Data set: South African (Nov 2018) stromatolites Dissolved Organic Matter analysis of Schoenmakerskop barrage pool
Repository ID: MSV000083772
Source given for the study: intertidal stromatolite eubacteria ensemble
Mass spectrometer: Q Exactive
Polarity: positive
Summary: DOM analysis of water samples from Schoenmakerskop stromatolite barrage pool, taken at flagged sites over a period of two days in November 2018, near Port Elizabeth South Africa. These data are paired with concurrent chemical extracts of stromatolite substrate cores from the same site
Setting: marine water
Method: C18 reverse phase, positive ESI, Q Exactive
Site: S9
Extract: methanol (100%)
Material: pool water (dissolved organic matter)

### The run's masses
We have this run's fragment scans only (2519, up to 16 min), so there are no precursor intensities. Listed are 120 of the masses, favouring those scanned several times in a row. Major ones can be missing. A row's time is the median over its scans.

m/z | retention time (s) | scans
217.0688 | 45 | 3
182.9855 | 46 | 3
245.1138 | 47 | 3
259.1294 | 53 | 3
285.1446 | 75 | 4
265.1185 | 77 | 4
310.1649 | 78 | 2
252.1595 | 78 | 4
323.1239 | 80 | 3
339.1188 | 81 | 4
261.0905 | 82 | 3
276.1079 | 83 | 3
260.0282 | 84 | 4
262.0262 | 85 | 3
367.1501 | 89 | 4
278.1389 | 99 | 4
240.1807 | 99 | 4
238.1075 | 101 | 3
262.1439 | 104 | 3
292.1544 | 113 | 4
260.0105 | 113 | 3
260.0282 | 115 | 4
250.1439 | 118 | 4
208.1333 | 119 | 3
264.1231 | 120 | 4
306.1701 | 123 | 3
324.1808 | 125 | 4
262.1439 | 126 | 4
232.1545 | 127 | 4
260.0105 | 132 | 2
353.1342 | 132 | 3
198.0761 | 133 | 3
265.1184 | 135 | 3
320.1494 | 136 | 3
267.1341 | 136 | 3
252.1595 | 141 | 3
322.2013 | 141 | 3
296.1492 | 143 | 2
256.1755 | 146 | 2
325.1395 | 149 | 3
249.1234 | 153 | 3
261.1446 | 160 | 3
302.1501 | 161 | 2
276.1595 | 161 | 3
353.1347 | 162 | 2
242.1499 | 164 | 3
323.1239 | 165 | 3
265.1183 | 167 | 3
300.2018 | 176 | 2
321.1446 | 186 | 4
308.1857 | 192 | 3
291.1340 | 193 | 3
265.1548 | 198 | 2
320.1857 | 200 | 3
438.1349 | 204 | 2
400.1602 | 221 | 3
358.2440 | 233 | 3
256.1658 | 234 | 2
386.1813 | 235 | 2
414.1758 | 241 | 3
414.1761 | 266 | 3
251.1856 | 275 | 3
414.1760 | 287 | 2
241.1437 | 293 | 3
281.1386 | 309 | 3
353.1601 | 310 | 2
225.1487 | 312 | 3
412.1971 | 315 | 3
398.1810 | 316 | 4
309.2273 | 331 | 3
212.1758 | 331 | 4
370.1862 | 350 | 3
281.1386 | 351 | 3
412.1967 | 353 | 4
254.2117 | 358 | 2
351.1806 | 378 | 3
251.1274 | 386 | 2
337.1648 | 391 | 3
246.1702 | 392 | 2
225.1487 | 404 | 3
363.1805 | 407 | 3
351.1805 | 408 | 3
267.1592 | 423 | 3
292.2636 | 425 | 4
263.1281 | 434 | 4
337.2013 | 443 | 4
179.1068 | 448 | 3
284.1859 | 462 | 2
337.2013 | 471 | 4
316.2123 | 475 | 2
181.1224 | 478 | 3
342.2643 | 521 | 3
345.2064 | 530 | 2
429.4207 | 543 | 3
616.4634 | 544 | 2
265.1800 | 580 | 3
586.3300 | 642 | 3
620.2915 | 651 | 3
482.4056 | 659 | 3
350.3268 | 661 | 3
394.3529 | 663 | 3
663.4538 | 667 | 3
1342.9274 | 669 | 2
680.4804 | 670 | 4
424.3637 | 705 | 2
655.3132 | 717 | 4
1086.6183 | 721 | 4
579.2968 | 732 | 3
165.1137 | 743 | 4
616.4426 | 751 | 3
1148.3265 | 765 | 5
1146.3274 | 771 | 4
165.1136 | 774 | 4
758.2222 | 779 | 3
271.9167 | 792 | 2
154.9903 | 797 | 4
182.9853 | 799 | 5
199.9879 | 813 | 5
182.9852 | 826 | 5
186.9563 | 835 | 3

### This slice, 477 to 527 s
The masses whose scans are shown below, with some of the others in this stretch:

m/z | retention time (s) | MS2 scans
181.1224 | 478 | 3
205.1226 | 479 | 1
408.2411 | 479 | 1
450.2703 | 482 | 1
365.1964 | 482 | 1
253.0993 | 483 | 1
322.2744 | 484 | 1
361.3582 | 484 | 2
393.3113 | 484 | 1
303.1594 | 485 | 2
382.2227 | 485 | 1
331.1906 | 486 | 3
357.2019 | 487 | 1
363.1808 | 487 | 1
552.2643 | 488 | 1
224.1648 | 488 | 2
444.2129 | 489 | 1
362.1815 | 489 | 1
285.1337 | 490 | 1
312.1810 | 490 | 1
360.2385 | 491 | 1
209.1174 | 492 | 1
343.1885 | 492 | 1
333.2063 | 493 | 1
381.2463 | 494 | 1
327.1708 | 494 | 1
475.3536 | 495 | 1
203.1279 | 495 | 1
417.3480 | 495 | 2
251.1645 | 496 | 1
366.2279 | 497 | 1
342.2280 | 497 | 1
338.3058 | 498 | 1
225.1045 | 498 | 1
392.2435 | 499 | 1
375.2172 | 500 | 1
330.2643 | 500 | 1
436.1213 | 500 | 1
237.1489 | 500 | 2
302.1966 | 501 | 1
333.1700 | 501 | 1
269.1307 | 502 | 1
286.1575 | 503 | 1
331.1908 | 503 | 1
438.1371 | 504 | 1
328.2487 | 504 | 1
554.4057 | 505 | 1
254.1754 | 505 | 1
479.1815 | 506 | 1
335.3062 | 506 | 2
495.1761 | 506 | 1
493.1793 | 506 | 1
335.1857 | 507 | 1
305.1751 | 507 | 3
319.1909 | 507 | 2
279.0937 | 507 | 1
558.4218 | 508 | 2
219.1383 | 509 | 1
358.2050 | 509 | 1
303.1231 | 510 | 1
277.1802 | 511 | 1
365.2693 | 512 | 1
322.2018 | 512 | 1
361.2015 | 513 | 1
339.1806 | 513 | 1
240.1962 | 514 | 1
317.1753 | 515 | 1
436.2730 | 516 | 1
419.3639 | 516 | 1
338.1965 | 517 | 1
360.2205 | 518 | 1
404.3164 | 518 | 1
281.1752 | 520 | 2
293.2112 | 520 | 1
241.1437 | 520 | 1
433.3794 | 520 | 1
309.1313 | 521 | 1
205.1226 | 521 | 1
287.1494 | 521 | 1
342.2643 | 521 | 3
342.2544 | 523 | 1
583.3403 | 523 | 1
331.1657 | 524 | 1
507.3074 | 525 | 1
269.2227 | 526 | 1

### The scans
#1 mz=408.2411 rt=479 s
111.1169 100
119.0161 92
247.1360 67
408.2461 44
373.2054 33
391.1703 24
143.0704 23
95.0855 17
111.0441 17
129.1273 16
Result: By mass alone: 143.0704 C7H11O3+, 129.1273 C8H17O+, 111.1169 C8H15+, 111.0441 C6H7O2+, 95.0855 C7H11+. Formula candidates: C19H38NO6S+ 0.50. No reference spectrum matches.

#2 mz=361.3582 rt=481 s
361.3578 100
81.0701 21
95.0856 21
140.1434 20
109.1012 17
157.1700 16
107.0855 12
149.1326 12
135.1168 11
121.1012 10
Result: Best ion formula, uncertain: C24H45N2+.

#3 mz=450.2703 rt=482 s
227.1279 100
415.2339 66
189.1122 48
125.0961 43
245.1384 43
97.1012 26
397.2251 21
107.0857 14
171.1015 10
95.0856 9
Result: Precursor loses H2O + NH3 to 415.2339. Best ion formula, uncertain: C21H40NO9+.

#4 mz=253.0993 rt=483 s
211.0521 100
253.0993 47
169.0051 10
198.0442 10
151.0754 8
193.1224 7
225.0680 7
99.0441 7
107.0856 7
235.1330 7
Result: Likely metal adduct ion.

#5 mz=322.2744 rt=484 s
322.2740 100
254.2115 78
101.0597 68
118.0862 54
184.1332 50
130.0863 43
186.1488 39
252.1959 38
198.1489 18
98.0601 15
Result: Precursor loses C5H8 to 254.2115. Ion C20H36NO2+, likely [M+H]+ of C20H35NO2; structure open.

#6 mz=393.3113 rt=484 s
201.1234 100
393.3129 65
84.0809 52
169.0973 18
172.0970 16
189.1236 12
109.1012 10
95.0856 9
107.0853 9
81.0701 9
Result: Formula candidates: C23H41N2O3+ 0.84. If right, neutral C23H40N2O3, [M+H]+. Assuming C23H41N2O3+: fragment formulas: 201.1234 C9H17N2O3+, 84.0809 C5H10N+. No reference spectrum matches.

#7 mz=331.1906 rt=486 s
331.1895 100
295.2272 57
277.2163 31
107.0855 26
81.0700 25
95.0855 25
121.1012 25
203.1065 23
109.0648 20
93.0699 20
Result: Ion formula C20H27O4+; adduct and structure open.

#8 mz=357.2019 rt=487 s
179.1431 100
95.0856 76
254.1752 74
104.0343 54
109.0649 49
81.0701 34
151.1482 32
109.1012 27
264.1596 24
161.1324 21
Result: Assigned product ions: 254.1752 C14H24NO3+, 179.1431 C12H19O+, 109.0649 C7H9O+, 104.0343 C3H6NO3+, 95.0856 C7H11+, 81.0701 C6H9+. Best ion formula, uncertain: C17H29N2O6+.

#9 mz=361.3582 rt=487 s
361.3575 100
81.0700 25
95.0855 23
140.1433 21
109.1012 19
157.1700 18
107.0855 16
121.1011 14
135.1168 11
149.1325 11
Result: By mass alone: 157.1700 C9H21N2+, 140.1433 C9H18N+, 109.1012 C8H13+, 95.0855 C7H11+, 81.0700 C6H9+. Formula candidates: C24H45N2+ 0.30. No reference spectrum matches.

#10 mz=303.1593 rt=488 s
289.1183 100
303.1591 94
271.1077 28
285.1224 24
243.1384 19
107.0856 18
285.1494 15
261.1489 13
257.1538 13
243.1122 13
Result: Precursor loses H2O to 285.1494, C2H2O to 261.1489, CH2O2 to 257.1538, C2H4O2 to 243.1384. Assigned ions: 243.1384 C16H19O2+, 107.0856 C8H11+. Best ion formula, uncertain: C18H23O4+.

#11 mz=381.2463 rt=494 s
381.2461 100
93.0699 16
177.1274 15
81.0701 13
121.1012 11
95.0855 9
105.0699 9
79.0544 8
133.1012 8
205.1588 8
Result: By mass alone: 121.1012 C9H13+, 105.0699 C8H9+, 95.0855 C7H11+, 93.0699 C7H9+, 81.0701 C6H9+. Formula candidates: C22H37O3S+ 0.37. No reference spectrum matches.

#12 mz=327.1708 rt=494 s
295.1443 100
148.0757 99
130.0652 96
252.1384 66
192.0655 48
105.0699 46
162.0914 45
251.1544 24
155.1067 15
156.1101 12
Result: Precursor loses CH4O to 295.1443, C2H5NO2 to 252.1384. [M+H]+ of C19H22N2O3; a weak lead is COC(=O)NCCc1ccccc1C(=O)NCCc1ccccc1 or something close to it. Likely class: Benzene and substituted derivatives.
Chance of each structure for C19H22N2O3 [M+H]+: COC(=O)NCCc1ccccc1C(=O)NCCc1ccccc1, p=37%; something else, p=63%

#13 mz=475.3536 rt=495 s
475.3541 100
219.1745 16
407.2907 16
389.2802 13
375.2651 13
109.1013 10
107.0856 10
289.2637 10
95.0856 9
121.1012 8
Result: Precursor loses C5H8 to 407.2907. Formula candidates: C28H47N2O4+ 0.84. Assuming C28H47N2O4+: assigned ions: 407.2907 C23H39N2O4+, 219.1745 C15H23O+. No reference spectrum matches.

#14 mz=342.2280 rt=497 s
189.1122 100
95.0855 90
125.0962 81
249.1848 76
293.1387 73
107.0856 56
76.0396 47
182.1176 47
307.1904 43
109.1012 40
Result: Precursor loses H2O + NH3 to 307.1904. A weak lead: FA 16:2;O2 amide of glycine, C18H31NO5, [M+H]+.

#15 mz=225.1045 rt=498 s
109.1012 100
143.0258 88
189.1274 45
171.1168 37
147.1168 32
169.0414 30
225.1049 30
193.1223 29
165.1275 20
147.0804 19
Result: Precursor loses HCl to 189.1274, C4H8 to 169.0414. Fragment formulas: 189.1274 C13H17O+, 171.1168 C13H15+, 169.0414 C9H10ClO+, 147.1168 C11H15+, 143.0258 C7H8ClO+, 109.1012 C8H13+. Ion C13H18ClO+, likely [M+H]+ of C13H17ClO; structure open.

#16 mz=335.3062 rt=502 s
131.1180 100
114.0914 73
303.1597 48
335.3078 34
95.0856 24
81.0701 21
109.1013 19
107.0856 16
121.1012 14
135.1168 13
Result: Ion C21H39N2O+, likely [M+H]+ of C21H38N2O; structure open. Likely class: Prenol lipids. A better scan would help confirm this.

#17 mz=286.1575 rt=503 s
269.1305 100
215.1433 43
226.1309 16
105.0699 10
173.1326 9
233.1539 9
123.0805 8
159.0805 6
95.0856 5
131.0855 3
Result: Precursor loses NH3 to 269.1305. Best ion formula, uncertain: C15H25ClNO2+. Another ion of the same compound would help confirm this.

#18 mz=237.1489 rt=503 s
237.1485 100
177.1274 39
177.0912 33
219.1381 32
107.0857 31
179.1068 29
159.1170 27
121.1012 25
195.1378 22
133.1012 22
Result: Precursor loses H2O to 219.1381, C2H2O to 195.1378, C2H4O2 to 177.1274. Ion C14H21O3+, likely [M+H]+ of C14H20O3; structure open. A better scan would help confirm this.
Chance of each structure for C14H20O3 [M+H]+: CC(=O)C=C(C)C12OOC(C=C1C)CC2(C)C, p=16%; foedanolide, CCCCC1C(=O)C(C)=C(C)C12CCC(=O)O2, p=4%; something else, p=80%

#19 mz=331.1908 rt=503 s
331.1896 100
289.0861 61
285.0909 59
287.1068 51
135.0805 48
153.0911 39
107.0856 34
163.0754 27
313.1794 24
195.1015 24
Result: Precursor loses H2O to 313.1794. Assigned ions: 153.0911 C9H13O2+, 135.0805 C9H11O+. Ion formula C20H27O4+; adduct and structure open.

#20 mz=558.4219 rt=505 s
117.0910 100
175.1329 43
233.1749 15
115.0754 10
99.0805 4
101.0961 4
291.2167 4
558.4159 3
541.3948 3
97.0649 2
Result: [M+NH4]+ of C27H56O10; best candidate, uncertain: PPG (9), CC(O)COC(C)COC(C)COC(C)COC(C)COC(C)COC(C)COC(C)COC(C)CO. Likely class: Organooxygen compounds.
Chance of each structure for C27H56O10 [M+NH4]+: PPG (9), CC(O)COC(C)COC(C)COC(C)COC(C)COC(C)COC(C)COC(C)COC(C)CO, p=67%; something else, p=33%

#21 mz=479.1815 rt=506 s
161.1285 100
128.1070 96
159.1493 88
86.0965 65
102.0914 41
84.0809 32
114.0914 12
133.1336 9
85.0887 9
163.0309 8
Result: By mass alone: 161.1285 C7H17N2O2+, 159.1493 C8H19N2O+, 128.1070 C7H14NO+, 102.0914 C5H12NO+, 86.0965 C5H12N+. Possible markers: 86.0965 (leucine or isoleucine immonium). Formula candidates: C26H27N2O7+ 0.81. If right, neutral C26H26N2O7, [M+H]+. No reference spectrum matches.

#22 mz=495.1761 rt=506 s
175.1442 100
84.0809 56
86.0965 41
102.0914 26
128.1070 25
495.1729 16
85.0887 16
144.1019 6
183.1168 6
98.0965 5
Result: By mass alone: 144.1019 C7H14NO2+, 128.1070 C7H14NO+, 102.0914 C5H12NO+, 86.0965 C5H12N+, 84.0809 C5H10N+. Possible markers: 86.0965 (leucine or isoleucine immonium), 84.0809 (lysine or pipecolate immonium). Formula candidates: C26H27N2O8+ 0.72. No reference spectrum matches.

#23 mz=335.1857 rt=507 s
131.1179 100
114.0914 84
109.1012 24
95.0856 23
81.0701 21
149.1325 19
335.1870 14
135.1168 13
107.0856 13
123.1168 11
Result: Fragment formulas: 109.1012 C8H13+, 95.0856 C7H11+. Ion formula C19H27O5+; adduct and structure open.

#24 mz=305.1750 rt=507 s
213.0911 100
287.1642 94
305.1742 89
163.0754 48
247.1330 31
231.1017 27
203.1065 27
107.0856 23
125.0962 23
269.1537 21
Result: Precursor loses H2O to 287.1642, 2 H2O to 269.1537. Ion formula C18H25O4+; adduct and structure open.

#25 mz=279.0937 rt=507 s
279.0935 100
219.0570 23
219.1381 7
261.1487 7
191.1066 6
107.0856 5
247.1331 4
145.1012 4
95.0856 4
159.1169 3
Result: Best ion formula, uncertain: C18H16OP+.

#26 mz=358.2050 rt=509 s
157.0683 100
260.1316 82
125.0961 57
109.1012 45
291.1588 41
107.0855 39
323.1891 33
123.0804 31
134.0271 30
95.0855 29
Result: Best ion formula, uncertain: C18H32NO4S+.

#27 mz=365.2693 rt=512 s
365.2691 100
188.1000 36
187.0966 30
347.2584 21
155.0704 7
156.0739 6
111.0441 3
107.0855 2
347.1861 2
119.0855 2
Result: Precursor loses H2O to 347.2584. Assigned product ions: 347.2584 C22H35O3+, 187.0966 C9H15O4+. Best ion formula, uncertain: C22H37O4+.

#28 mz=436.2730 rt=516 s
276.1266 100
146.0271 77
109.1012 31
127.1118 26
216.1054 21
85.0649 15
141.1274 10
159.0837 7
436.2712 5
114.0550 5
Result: Ion C21H42NO6S+, likely [M+H]+ of C21H41NO6S; structure open.

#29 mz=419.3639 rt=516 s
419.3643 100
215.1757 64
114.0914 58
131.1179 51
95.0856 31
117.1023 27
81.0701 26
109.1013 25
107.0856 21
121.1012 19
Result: Best ion formula, uncertain: C26H47N2O2+.

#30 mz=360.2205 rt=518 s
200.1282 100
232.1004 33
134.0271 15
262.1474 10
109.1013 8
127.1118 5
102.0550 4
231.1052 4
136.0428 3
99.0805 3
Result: Best ion formula, uncertain: C18H34NO4S+.

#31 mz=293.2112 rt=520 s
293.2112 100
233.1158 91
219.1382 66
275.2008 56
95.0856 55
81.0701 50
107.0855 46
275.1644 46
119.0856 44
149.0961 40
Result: Precursor loses H2O to 275.2008. Peaks explained: 275.2008 C18H27O2+, 219.1382 C14H19O2+, 95.0856 C7H11+, 81.0701 C6H9+. Ion formula C18H29O3+; adduct and structure open.

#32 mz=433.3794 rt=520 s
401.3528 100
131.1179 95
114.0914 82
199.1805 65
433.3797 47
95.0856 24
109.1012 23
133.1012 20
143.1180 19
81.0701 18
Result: Precursor loses CH4O to 401.3528. Ion C27H49N2O2+, likely [M+H]+ of C27H48N2O2; structure open.

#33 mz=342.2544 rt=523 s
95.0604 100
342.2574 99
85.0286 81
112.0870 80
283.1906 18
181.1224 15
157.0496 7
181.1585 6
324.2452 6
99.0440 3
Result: By mass alone: 112.0870 C5H10N3+, 95.0604 C5H7N2+, 85.0286 C4H5O2+. No formula scored well. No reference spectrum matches.

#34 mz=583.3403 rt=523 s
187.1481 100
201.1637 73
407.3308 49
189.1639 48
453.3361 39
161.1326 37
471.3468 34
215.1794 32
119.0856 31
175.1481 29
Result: By mass alone: 161.1326 C12H17+, 119.0856 C9H11+. Formula candidates: C31H52O8P+ 0.25. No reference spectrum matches.

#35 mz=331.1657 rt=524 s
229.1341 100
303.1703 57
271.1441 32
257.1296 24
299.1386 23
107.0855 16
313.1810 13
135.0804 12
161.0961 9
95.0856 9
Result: Precursor loses CO to 303.1703, CH4O to 299.1386, C2H4O2 to 271.1441. Ion C18H23N2O4+, likely [M+H]+ of C18H22N2O4; structure open.
Chance of each structure for C18H22N2O4 [M+H]+: CCC1=C(C)C(=O)NC1=Cc1[nH]c(C=O)c(CCC(=O)OC)c1C, p=22%; CCC1=C(C)C(=Cc2[nH]c(C=O)c(CCC(=O)OC)c2C)NC1=O, p=11%; something else, p=67%

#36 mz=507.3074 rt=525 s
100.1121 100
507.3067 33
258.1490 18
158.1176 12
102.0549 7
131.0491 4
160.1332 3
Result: Best ion formula, uncertain: C27H43N2O7+. Another ion of the same compound would help confirm this.

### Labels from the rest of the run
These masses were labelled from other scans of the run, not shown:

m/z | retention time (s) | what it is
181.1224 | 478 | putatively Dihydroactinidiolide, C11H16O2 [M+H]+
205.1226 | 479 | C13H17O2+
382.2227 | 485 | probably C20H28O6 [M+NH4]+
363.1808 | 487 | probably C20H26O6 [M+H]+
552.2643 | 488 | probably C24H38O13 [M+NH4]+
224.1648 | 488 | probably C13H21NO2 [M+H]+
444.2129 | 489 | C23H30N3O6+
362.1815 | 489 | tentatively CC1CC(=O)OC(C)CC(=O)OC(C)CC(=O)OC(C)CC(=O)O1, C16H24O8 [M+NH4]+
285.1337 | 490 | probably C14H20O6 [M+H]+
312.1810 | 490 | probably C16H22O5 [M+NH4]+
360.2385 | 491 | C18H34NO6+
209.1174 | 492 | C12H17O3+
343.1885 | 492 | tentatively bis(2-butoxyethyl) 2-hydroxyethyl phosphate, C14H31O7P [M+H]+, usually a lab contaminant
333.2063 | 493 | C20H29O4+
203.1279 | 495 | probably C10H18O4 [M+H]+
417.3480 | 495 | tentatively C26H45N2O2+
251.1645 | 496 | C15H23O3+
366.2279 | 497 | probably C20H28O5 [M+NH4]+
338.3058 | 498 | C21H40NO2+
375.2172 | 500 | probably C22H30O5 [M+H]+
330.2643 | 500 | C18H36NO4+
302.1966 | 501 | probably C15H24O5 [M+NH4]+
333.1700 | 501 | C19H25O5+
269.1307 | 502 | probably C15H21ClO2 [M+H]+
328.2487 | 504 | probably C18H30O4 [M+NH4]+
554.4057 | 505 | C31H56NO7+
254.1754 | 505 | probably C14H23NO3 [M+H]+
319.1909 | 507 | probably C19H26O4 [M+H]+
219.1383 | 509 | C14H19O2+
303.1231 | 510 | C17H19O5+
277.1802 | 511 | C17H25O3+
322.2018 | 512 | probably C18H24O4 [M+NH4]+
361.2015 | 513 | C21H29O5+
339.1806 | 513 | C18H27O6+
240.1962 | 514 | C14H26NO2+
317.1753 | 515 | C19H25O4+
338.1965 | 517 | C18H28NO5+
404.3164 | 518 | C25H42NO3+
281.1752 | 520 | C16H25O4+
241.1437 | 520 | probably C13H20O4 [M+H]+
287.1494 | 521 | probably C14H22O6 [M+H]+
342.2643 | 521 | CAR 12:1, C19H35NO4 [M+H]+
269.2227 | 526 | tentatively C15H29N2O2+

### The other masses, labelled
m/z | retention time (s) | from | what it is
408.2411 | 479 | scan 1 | unknown
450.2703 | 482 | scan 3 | tentatively C21H40NO9+
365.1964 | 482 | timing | probably [M+H]+ of the molecule that gives 382.2227 (C20H28O6)
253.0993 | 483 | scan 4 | probably a metal adduct ion
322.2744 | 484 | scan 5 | probably C20H35NO2 [M+H]+
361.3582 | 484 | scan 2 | tentatively C24H45N2+
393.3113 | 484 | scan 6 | unknown
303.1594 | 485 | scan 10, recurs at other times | tentatively C18H23O4+ (perhaps background, or a peak's tail)
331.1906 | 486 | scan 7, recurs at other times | C20H27O4+ (perhaps background, or a peak's tail)
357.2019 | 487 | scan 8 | tentatively C17H29N2O6+
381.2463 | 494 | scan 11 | unknown
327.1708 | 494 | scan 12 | tentatively COC(=O)NCCc1ccccc1C(=O)NCCc1ccccc1 or an isomer, C19H22N2O3 [M+H]+
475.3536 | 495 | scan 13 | unknown
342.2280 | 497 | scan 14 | tentatively FA 16:2;O2 amide of glycine, C18H31NO5 [M+H]+
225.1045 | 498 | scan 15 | probably C13H17ClO [M+H]+
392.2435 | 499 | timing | probably [M+NH4]+ of the molecule that gives 375.2172 (C22H30O5)
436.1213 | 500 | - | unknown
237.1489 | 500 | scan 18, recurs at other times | probably C14H20O3 [M+H]+ (perhaps background, or a peak's tail)
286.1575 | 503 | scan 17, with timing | probably [M+NH4]+ of the molecule that gives 269.1307 (C15H21ClO2)
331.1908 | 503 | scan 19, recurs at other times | C20H27O4+ (perhaps background, or a peak's tail)
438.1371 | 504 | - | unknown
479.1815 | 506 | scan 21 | unknown
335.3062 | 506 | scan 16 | probably C21H38N2O [M+H]+
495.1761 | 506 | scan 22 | unknown
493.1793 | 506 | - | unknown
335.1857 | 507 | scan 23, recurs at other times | probably C19H27O5+ (perhaps background, or a peak's tail)
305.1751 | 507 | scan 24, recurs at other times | C18H25O4+ (perhaps background, or a peak's tail)
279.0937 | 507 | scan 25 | tentatively C18H16OP+
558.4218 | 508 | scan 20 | tentatively PPG (9), C27H56O10 [M+NH4]+, usually a lab contaminant
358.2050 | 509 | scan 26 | tentatively C18H32NO4S+
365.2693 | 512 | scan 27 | tentatively C22H37O4+
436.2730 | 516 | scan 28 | probably C21H41NO6S [M+H]+
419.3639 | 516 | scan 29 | tentatively C26H47N2O2+
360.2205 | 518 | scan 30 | tentatively C18H34NO4S+
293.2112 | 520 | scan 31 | C18H29O3+
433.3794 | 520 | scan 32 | probably C27H48N2O2 [M+H]+
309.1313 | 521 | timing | probably [M+Na]+ of the molecule that gives 287.1494 (C14H22O6)
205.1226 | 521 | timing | probably [M+H-2H2O]+ of the molecule that gives 241.1437 (C13H20O4)
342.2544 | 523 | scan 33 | unknown
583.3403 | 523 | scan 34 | unknown
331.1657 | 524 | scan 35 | probably C18H22N2O4 [M+H]+
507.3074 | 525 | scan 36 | tentatively C27H43N2O7+

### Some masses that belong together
- At 485 s, 2 masses probably come from one molecule, C20H28O6: 382.2227 [M+NH4]+ and 365.1964 [M+H]+.
- At 500 s, 2 masses probably come from one molecule, C22H30O5: 375.2172 [M+H]+ and 392.2435 [M+NH4]+.
- At 502 s, 2 masses probably come from one molecule, C15H21ClO2: 269.1307 [M+H]+ and 286.1575 [M+NH4]+.
- At 520 s, 2 masses probably come from one molecule, C13H20O4: 241.1437 [M+H]+ and 205.1226 [M+H-2H2O]+.
- At 521 s, 2 masses probably come from one molecule, C14H22O6: 287.1494 [M+H]+ and 309.1313 [M+Na]+.